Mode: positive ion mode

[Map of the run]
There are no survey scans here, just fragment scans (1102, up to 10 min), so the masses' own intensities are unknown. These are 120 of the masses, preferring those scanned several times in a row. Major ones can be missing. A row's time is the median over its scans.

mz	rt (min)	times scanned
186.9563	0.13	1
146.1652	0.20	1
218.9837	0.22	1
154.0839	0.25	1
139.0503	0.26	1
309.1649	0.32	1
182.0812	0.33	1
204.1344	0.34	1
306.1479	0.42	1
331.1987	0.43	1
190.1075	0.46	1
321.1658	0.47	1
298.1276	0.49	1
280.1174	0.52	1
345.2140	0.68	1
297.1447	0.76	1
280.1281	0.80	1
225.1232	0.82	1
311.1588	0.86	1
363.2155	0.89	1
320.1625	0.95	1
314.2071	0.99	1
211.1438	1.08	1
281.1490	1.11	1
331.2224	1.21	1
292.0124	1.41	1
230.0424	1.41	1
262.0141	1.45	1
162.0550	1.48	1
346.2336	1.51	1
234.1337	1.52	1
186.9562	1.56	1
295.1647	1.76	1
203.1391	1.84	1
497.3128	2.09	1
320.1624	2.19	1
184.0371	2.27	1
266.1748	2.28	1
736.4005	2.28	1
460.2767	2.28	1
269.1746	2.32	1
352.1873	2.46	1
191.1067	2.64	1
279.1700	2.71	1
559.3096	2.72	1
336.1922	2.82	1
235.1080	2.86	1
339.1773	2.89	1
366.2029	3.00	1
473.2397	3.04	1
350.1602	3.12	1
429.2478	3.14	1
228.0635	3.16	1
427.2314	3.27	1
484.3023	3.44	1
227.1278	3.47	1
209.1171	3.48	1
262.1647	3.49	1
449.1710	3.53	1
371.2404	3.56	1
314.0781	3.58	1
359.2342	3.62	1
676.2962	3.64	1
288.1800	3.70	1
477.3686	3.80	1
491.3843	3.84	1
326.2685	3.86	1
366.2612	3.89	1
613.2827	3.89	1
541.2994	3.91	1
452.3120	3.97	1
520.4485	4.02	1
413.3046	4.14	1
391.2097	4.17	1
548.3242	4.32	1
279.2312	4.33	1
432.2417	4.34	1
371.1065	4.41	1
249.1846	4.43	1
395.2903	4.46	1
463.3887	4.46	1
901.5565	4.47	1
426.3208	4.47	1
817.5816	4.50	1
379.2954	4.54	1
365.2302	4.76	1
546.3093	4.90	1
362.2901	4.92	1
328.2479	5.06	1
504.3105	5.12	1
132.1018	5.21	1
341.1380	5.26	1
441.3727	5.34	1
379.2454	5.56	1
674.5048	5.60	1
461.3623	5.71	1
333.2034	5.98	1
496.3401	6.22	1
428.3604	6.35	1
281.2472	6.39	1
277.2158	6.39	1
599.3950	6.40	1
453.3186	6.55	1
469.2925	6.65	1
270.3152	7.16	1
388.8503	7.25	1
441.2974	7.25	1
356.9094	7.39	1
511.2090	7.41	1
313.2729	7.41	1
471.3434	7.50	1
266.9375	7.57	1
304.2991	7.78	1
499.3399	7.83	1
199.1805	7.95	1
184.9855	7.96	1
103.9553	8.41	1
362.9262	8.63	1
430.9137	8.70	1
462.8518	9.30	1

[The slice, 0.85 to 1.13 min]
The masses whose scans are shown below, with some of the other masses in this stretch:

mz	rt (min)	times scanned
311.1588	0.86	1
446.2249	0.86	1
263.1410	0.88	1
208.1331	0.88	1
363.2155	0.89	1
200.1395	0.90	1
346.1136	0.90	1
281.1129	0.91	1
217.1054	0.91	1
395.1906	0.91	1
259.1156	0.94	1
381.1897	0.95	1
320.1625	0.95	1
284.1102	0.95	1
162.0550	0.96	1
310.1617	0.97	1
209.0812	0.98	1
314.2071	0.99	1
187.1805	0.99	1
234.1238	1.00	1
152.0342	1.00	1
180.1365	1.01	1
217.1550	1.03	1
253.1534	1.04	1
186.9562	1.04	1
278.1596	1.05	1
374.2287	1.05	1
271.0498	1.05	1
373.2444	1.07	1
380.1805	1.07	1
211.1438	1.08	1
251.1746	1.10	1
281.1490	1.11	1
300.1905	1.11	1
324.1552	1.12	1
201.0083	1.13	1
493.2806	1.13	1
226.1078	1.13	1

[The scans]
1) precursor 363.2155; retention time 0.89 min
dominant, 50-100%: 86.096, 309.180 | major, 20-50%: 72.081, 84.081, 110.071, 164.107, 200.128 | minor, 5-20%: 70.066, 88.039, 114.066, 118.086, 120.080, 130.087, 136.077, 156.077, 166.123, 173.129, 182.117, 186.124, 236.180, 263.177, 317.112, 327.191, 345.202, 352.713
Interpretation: By mass alone: 166.123 C10H16NO+, 164.107 C10H14NO+, 136.077 C8H10NO+, 130.087 C6H12NO2+, 120.080 C8H10N+, 118.086 C5H12NO2+, 110.071 C5H8N3+, 88.039 C3H6NO2+, 86.096 C5H12N+, 84.081 C5H10N+, 72.081 C4H10N+, 70.066 C4H8N+. Possible markers: 110.071 (histidine immonium), 86.096 (leucine or isoleucine immonium), 84.081 (lysine or pipecolate immonium). Tentative formulas, best first: C17H27N6O3+ 0.15. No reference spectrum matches.

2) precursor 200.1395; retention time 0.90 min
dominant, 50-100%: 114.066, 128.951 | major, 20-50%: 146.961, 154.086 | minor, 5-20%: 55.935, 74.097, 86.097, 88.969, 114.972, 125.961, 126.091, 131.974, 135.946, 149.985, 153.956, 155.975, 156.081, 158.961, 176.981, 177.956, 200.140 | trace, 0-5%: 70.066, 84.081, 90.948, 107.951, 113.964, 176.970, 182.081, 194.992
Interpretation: Best ion formula, uncertain: C9H18N3O2+. Possibly formed in the source. Much of the strong signal is not assigned to this ion.

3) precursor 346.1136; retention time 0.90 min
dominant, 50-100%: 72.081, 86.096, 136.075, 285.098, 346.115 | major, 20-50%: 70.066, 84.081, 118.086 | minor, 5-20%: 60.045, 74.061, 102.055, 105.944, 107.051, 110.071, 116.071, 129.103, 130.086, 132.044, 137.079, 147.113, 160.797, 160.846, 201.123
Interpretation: By mass alone: 130.086 C6H12NO2+, 129.103 C6H13N2O+, 118.086 C5H12NO2+, 116.071 C5H10NO2+, 110.071 C5H8N3+, 102.055 C4H8NO2+, 86.096 C5H12N+, 84.081 C5H10N+, 74.061 C3H8NO+, 72.081 C4H10N+, 70.066 C4H8N+, 60.045 C2H6NO+. Possible markers: 86.096 (leucine or isoleucine immonium), 84.081 (lysine or pipecolate immonium), 70.066 (proline immonium). Formula: undetermined. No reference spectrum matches.

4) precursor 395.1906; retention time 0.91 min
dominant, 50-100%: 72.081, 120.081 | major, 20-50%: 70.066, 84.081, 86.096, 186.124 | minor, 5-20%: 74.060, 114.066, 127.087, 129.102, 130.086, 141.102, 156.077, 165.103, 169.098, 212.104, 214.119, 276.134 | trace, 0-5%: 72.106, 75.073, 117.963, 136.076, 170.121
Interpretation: [M+H]+ of C18H26N4O6; probably Phe-Gln-Thr, CC(O)C(NC(=O)C(CCC(N)=O)NC(=O)C(N)Cc1ccccc1)C(=O)O or a near isomer. Class: Polypeptides.
Peaks: m/z 70.066 C4H8N+; m/z 72.081 C4H10N+; m/z 74.060 C3H8NO+; m/z 84.081 C5H10N+; m/z 86.096 C5H12N+; m/z 114.066 C4H8N3O+; m/z 120.081 C8H10N+; m/z 127.087 C6H11N2O+; m/z 129.102 C6H13N2O+; m/z 130.086 C6H12NO2+; m/z 136.076 C8H10NO+; m/z 141.102 C7H13N2O+; m/z 156.077 C6H10N3O2+; m/z 165.103 C9H13N2O+; m/z 169.098 C8H13N2O2+; m/z 186.124 C8H16N3O2+; m/z 212.104 C9H14N3O3+; m/z 214.119 C9H16N3O3+; m/z 276.134 C14H18N3O3+

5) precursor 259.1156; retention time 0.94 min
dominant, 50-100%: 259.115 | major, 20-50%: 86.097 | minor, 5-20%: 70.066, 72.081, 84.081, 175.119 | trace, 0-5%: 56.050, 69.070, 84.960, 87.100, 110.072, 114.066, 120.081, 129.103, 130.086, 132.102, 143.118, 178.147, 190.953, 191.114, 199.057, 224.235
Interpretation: By mass alone: 143.118 C7H15N2O+, 130.086 C6H12NO2+, 129.103 C6H13N2O+, 120.081 C8H10N+, 86.097 C5H12N+, 84.081 C5H10N+, 72.081 C4H10N+, 70.066 C4H8N+, 69.070 C5H9+, 56.050 C3H6N+. Possible markers: 86.097 (leucine or isoleucine immonium), 84.081 (lysine or pipecolate immonium), 70.066 (proline immonium). Formula: undetermined. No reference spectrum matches.

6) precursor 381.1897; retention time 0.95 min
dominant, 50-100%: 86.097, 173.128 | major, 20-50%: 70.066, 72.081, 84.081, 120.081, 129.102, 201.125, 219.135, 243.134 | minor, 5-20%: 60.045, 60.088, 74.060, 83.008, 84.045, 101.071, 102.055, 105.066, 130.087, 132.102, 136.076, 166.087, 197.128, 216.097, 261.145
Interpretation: By mass alone: 166.087 C9H12NO2+, 136.076 C8H10NO+, 132.102 C6H14NO2+, 130.087 C6H12NO2+, 129.102 C6H13N2O+, 120.081 C8H10N+, 105.066 C3H9N2O2+, 102.055 C4H8NO2+, 101.071 C4H9N2O+, 86.097 C5H12N+, 84.081 C5H10N+, 84.045 C4H6NO+, 74.060 C3H8NO+, 72.081 C4H10N+, 70.066 C4H8N+, 60.045 C2H6NO+. Possible markers: 120.081 (phenylalanine immonium), 86.097 (leucine or isoleucine immonium), 84.081 (lysine or pipecolate immonium). Formula: undetermined. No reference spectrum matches.

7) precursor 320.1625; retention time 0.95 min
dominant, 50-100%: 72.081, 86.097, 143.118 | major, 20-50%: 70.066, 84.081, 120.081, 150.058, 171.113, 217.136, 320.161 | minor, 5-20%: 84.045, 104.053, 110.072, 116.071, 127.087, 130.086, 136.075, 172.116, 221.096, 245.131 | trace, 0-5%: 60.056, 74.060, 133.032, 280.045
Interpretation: Likely formula C13H25N3O4S ([M+H]+, ion C13H26N3O4S+).
Ranked candidates for C13H25N3O4S [M+H]+: Val-Ala-Met, CSCCC(NC(=O)C(C)NC(=O)C(N)C(C)C)C(=O)O 0.28; other 0.72
Peaks: m/z 70.066 C4H8N+; m/z 72.081 C4H10N+; m/z 74.060 C3H8NO+; m/z 84.045 C4H6NO+; m/z 84.081 C5H10N+; m/z 86.097 C5H12N+; m/z 104.053 C4H10NS+; m/z 110.072 C5H8N3+; m/z 116.071 C5H10NO2+; m/z 120.081 C8H10N+; m/z 127.087 C6H11N2O+; m/z 130.086 C6H12NO2+; m/z 133.032 C5H9O2S+; m/z 136.075 C8H10NO+; m/z 143.118 C7H15N2O+; m/z 150.058 C5H12NO2S+; m/z 171.113 C8H15N2O2+; m/z 221.096 C8H17N2O3S+ loss of C5H9NO; m/z 320.161 C13H26N3O4S+ precursor

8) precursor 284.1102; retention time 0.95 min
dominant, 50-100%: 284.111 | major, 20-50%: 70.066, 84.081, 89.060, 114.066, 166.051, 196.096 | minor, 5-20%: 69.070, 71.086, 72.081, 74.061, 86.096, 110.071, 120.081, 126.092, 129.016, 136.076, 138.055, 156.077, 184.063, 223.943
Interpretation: Best ion formula, uncertain: C11H19NNaO6+. Another ion of the same compound would help confirm this.
Peaks: m/z 69.070 C5H9+; m/z 70.066 C4H8N+; m/z 71.086 C5H11+; m/z 72.081 C4H10N+; m/z 74.061 C3H8NO+; m/z 84.081 C5H10N+; m/z 86.096 C5H12N+; m/z 89.060 C4H9O2+; m/z 120.081 C8H10N+; m/z 126.092 C7H12NO+; m/z 129.016 C3H6NaO4+; m/z 136.076 C8H10NO+; m/z 138.055 C7H8NO2+; m/z 166.051 C8H8NO3+; m/z 196.096 C8H15NNaO3+ loss of C3H4O3; m/z 284.111 C11H19NNaO6+ precursor

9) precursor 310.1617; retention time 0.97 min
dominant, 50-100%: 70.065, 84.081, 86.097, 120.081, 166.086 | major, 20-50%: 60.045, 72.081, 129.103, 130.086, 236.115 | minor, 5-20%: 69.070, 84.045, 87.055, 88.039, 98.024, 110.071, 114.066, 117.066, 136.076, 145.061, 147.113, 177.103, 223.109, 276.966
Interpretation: By mass alone: 147.113 C6H15N2O2+, 145.061 C5H9N2O3+, 130.086 C6H12NO2+, 129.103 C6H13N2O+, 120.081 C8H10N+, 117.066 C4H9N2O2+, 114.066 C4H8N3O+, 110.071 C5H8N3+, 98.024 C4H4NO2+, 88.039 C3H6NO2+, 87.055 C3H7N2O+, 86.097 C5H12N+, 84.081 C5H10N+, 84.045 C4H6NO+, 72.081 C4H10N+, 70.065 C4H8N+, 69.070 C5H9+, 60.045 C2H6NO+. Possible markers: 120.081 (phenylalanine immonium), 86.097 (leucine or isoleucine immonium), 84.081 (lysine or pipecolate immonium). Formula: undetermined. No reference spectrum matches.

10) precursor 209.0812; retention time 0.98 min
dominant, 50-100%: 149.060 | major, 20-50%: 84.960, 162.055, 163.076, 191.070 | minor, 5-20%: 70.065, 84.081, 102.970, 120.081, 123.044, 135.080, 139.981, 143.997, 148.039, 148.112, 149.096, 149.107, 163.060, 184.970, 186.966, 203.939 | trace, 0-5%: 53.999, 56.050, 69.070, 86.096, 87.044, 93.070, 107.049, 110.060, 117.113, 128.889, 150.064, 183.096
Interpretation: Losses from the precursor: H2O to 191.070, CH2O2 to 163.076, C2H4O2 to 149.060. By mass alone: 123.044 C7H7O2+, 70.065 C4H8N+. Formula: undetermined. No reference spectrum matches.

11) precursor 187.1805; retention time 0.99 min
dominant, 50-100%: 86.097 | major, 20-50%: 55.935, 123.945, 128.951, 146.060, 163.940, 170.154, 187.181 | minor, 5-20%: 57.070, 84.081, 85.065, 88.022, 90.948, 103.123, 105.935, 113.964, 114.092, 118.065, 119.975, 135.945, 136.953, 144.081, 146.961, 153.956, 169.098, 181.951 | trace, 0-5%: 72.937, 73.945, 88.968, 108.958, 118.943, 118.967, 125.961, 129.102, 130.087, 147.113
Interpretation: Likely formula C10H22N2O ([M+H]+, ion C10H23N2O+). Much of the strong signal is not assigned to this ion.

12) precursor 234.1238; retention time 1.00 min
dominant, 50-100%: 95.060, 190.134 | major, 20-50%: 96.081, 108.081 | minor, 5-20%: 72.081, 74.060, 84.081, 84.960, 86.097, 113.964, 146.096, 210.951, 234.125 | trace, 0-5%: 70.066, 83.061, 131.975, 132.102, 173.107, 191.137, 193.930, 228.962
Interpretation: Best ion formula, uncertain: C12H16N3O2+.
Ranked candidates for C12H15N3O2 [M+H]+: Cc1ccc(C)n1C(Cc1cnc[nH]1)C(=O)O 0.41; Cc1cc(C(=O)O)c(C)n1CCc1cnc[nH]1 0.09; other 0.50
Peaks: m/z 70.066 C4H8N+; m/z 72.081 C4H10N+; m/z 74.060 C3H8NO+; m/z 84.081 C5H10N+; m/z 86.097 C5H12N+; m/z 95.060 C5H7N2+; m/z 96.081 C6H10N+; m/z 108.081 C7H10N+; m/z 146.096 C10H12N+ loss of C2H4N2O2; m/z 190.134 C11H16N3+ loss of CO2; m/z 234.125 C12H16N3O2+ precursor

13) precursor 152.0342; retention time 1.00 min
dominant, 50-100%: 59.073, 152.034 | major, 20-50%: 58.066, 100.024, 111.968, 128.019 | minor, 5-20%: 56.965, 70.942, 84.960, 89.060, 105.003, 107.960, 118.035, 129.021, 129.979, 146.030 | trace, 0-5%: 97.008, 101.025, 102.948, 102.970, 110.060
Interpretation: By mass alone: 89.060 C4H9O2+. Formula: undetermined. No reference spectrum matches.

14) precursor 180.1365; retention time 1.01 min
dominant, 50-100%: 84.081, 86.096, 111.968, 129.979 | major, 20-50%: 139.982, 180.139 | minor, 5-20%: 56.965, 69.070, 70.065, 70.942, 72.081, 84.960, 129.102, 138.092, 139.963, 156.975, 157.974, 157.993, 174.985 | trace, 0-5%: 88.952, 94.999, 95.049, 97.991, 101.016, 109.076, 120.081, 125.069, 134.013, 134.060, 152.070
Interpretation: Best ion formula, uncertain: C11H18NO+. Much of the strong signal is not assigned to this ion.

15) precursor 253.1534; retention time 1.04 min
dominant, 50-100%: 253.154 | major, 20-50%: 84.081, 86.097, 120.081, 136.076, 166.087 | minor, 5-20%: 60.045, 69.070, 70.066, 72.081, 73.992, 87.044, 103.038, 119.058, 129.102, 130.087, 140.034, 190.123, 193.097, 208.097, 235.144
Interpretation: Likely formula C11H22N2O3 ([M+Na]+, ion C11H22N2NaO3+). Class: Carboxylic acids and derivatives.
Peaks: m/z 60.045 C2H6NO+; m/z 69.070 C5H9+; m/z 70.066 C4H8N+; m/z 72.081 C4H10N+; m/z 84.081 C5H10N+; m/z 86.097 C5H12N+; m/z 87.044 C4H7O2+; m/z 103.038 C4H7O3+; m/z 119.058 C5H8N2Na+; m/z 120.081 C8H10N+; m/z 129.102 C6H13N2O+; m/z 130.087 C6H12NO2+; m/z 136.076 C8H10NO+; m/z 166.087 C9H12NO2+; m/z 253.154 C11H22N2NaO3+ precursor

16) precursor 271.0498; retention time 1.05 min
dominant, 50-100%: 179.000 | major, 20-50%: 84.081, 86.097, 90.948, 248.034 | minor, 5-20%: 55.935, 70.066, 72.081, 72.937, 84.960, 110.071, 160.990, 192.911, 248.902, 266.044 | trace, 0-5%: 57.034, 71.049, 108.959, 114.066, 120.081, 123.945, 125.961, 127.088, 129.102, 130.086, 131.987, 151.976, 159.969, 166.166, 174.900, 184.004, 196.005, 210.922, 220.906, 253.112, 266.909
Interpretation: Likely iron adduct ion: FeC10H17NO4+.

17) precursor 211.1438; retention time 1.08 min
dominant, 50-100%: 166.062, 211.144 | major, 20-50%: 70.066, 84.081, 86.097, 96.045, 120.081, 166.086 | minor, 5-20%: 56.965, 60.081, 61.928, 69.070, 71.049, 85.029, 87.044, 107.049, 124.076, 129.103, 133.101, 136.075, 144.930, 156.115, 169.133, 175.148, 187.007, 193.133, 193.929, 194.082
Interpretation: Best ion formula, uncertain: C11H19N2O2+.
Peaks: m/z 60.081 C3H10N+; m/z 69.070 C5H9+; m/z 70.066 C4H8N+; m/z 71.049 C4H7O+; m/z 84.081 C5H10N+; m/z 85.029 C4H5O2+; m/z 86.097 C5H12N+; m/z 87.044 C4H7O2+; m/z 96.045 C5H6NO+; m/z 107.049 C7H7O+; m/z 120.081 C8H10N+ loss of C3H9NO2; m/z 124.076 C7H10NO+ loss of C4H9NO; m/z 129.103 C6H13N2O+ loss of C5H6O; m/z 133.101 C10H13+ loss of CH6N2O2; m/z 136.075 C8H10NO+ loss of C3H9NO; m/z 166.086 C9H12NO2+ loss of C2H7N; m/z 169.133 C9H17N2O+ loss of C2H2O; m/z 211.144 C11H19N2O2+ precursor

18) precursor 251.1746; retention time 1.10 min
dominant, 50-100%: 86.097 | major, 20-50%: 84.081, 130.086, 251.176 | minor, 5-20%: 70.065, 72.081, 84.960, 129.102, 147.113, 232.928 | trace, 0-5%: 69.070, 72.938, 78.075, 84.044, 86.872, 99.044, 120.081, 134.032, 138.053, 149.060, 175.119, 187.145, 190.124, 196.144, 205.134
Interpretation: Best ion formula, uncertain: C14H23N2O2+.
Peaks: m/z 70.065 C4H8N+; m/z 72.081 C4H10N+; m/z 84.044 C4H6NO+; m/z 84.081 C5H10N+; m/z 86.097 C5H12N+; m/z 120.081 C8H10N+; m/z 129.102 C6H13N2O+; m/z 130.086 C6H12NO2+; m/z 147.113 C6H15N2O2+; m/z 187.145 C9H19N2O2+ loss of C5H4; m/z 251.176 C14H23N2O2+ precursor

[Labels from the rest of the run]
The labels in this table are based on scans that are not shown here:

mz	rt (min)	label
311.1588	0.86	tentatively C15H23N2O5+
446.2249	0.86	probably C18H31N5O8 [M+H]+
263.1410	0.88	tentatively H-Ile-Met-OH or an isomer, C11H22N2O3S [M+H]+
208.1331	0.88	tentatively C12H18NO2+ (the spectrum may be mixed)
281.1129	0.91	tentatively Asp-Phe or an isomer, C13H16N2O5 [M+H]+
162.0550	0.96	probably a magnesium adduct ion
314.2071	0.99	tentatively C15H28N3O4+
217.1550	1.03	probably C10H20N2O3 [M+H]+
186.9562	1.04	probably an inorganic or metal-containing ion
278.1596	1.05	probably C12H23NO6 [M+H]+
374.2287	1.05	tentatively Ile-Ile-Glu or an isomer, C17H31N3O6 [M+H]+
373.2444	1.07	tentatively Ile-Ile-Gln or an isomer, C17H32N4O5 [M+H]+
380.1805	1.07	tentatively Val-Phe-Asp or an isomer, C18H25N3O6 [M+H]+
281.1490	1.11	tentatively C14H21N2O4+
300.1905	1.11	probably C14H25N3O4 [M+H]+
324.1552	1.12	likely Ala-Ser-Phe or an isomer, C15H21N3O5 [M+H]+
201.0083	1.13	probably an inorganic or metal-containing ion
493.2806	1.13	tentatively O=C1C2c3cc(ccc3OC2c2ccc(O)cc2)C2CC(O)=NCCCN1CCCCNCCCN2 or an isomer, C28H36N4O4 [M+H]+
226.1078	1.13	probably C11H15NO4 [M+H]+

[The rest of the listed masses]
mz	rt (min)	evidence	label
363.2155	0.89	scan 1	unassigned
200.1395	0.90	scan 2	tentatively C9H18N3O2+ (the spectrum may be mixed)
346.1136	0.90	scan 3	unassigned
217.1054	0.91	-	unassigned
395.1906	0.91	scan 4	likely Phe-Gln-Thr or an isomer, C18H26N4O6 [M+H]+
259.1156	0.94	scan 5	unassigned
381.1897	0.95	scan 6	unassigned
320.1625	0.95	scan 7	probably C13H25N3O4S [M+H]+
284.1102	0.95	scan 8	tentatively C11H19NNaO6+
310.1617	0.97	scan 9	unassigned
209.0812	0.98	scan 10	unassigned
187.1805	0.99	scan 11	probably C10H22N2O [M+H]+ (the spectrum may be mixed)
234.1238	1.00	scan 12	tentatively C12H16N3O2+
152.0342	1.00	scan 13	unassigned
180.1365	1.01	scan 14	tentatively C11H18NO+ (the spectrum may be mixed)
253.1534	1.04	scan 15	probably C11H22N2O3 [M+Na]+
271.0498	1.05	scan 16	probably an iron adduct ion
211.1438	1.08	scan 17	tentatively C11H19N2O2+
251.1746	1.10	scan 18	tentatively C14H23N2O2+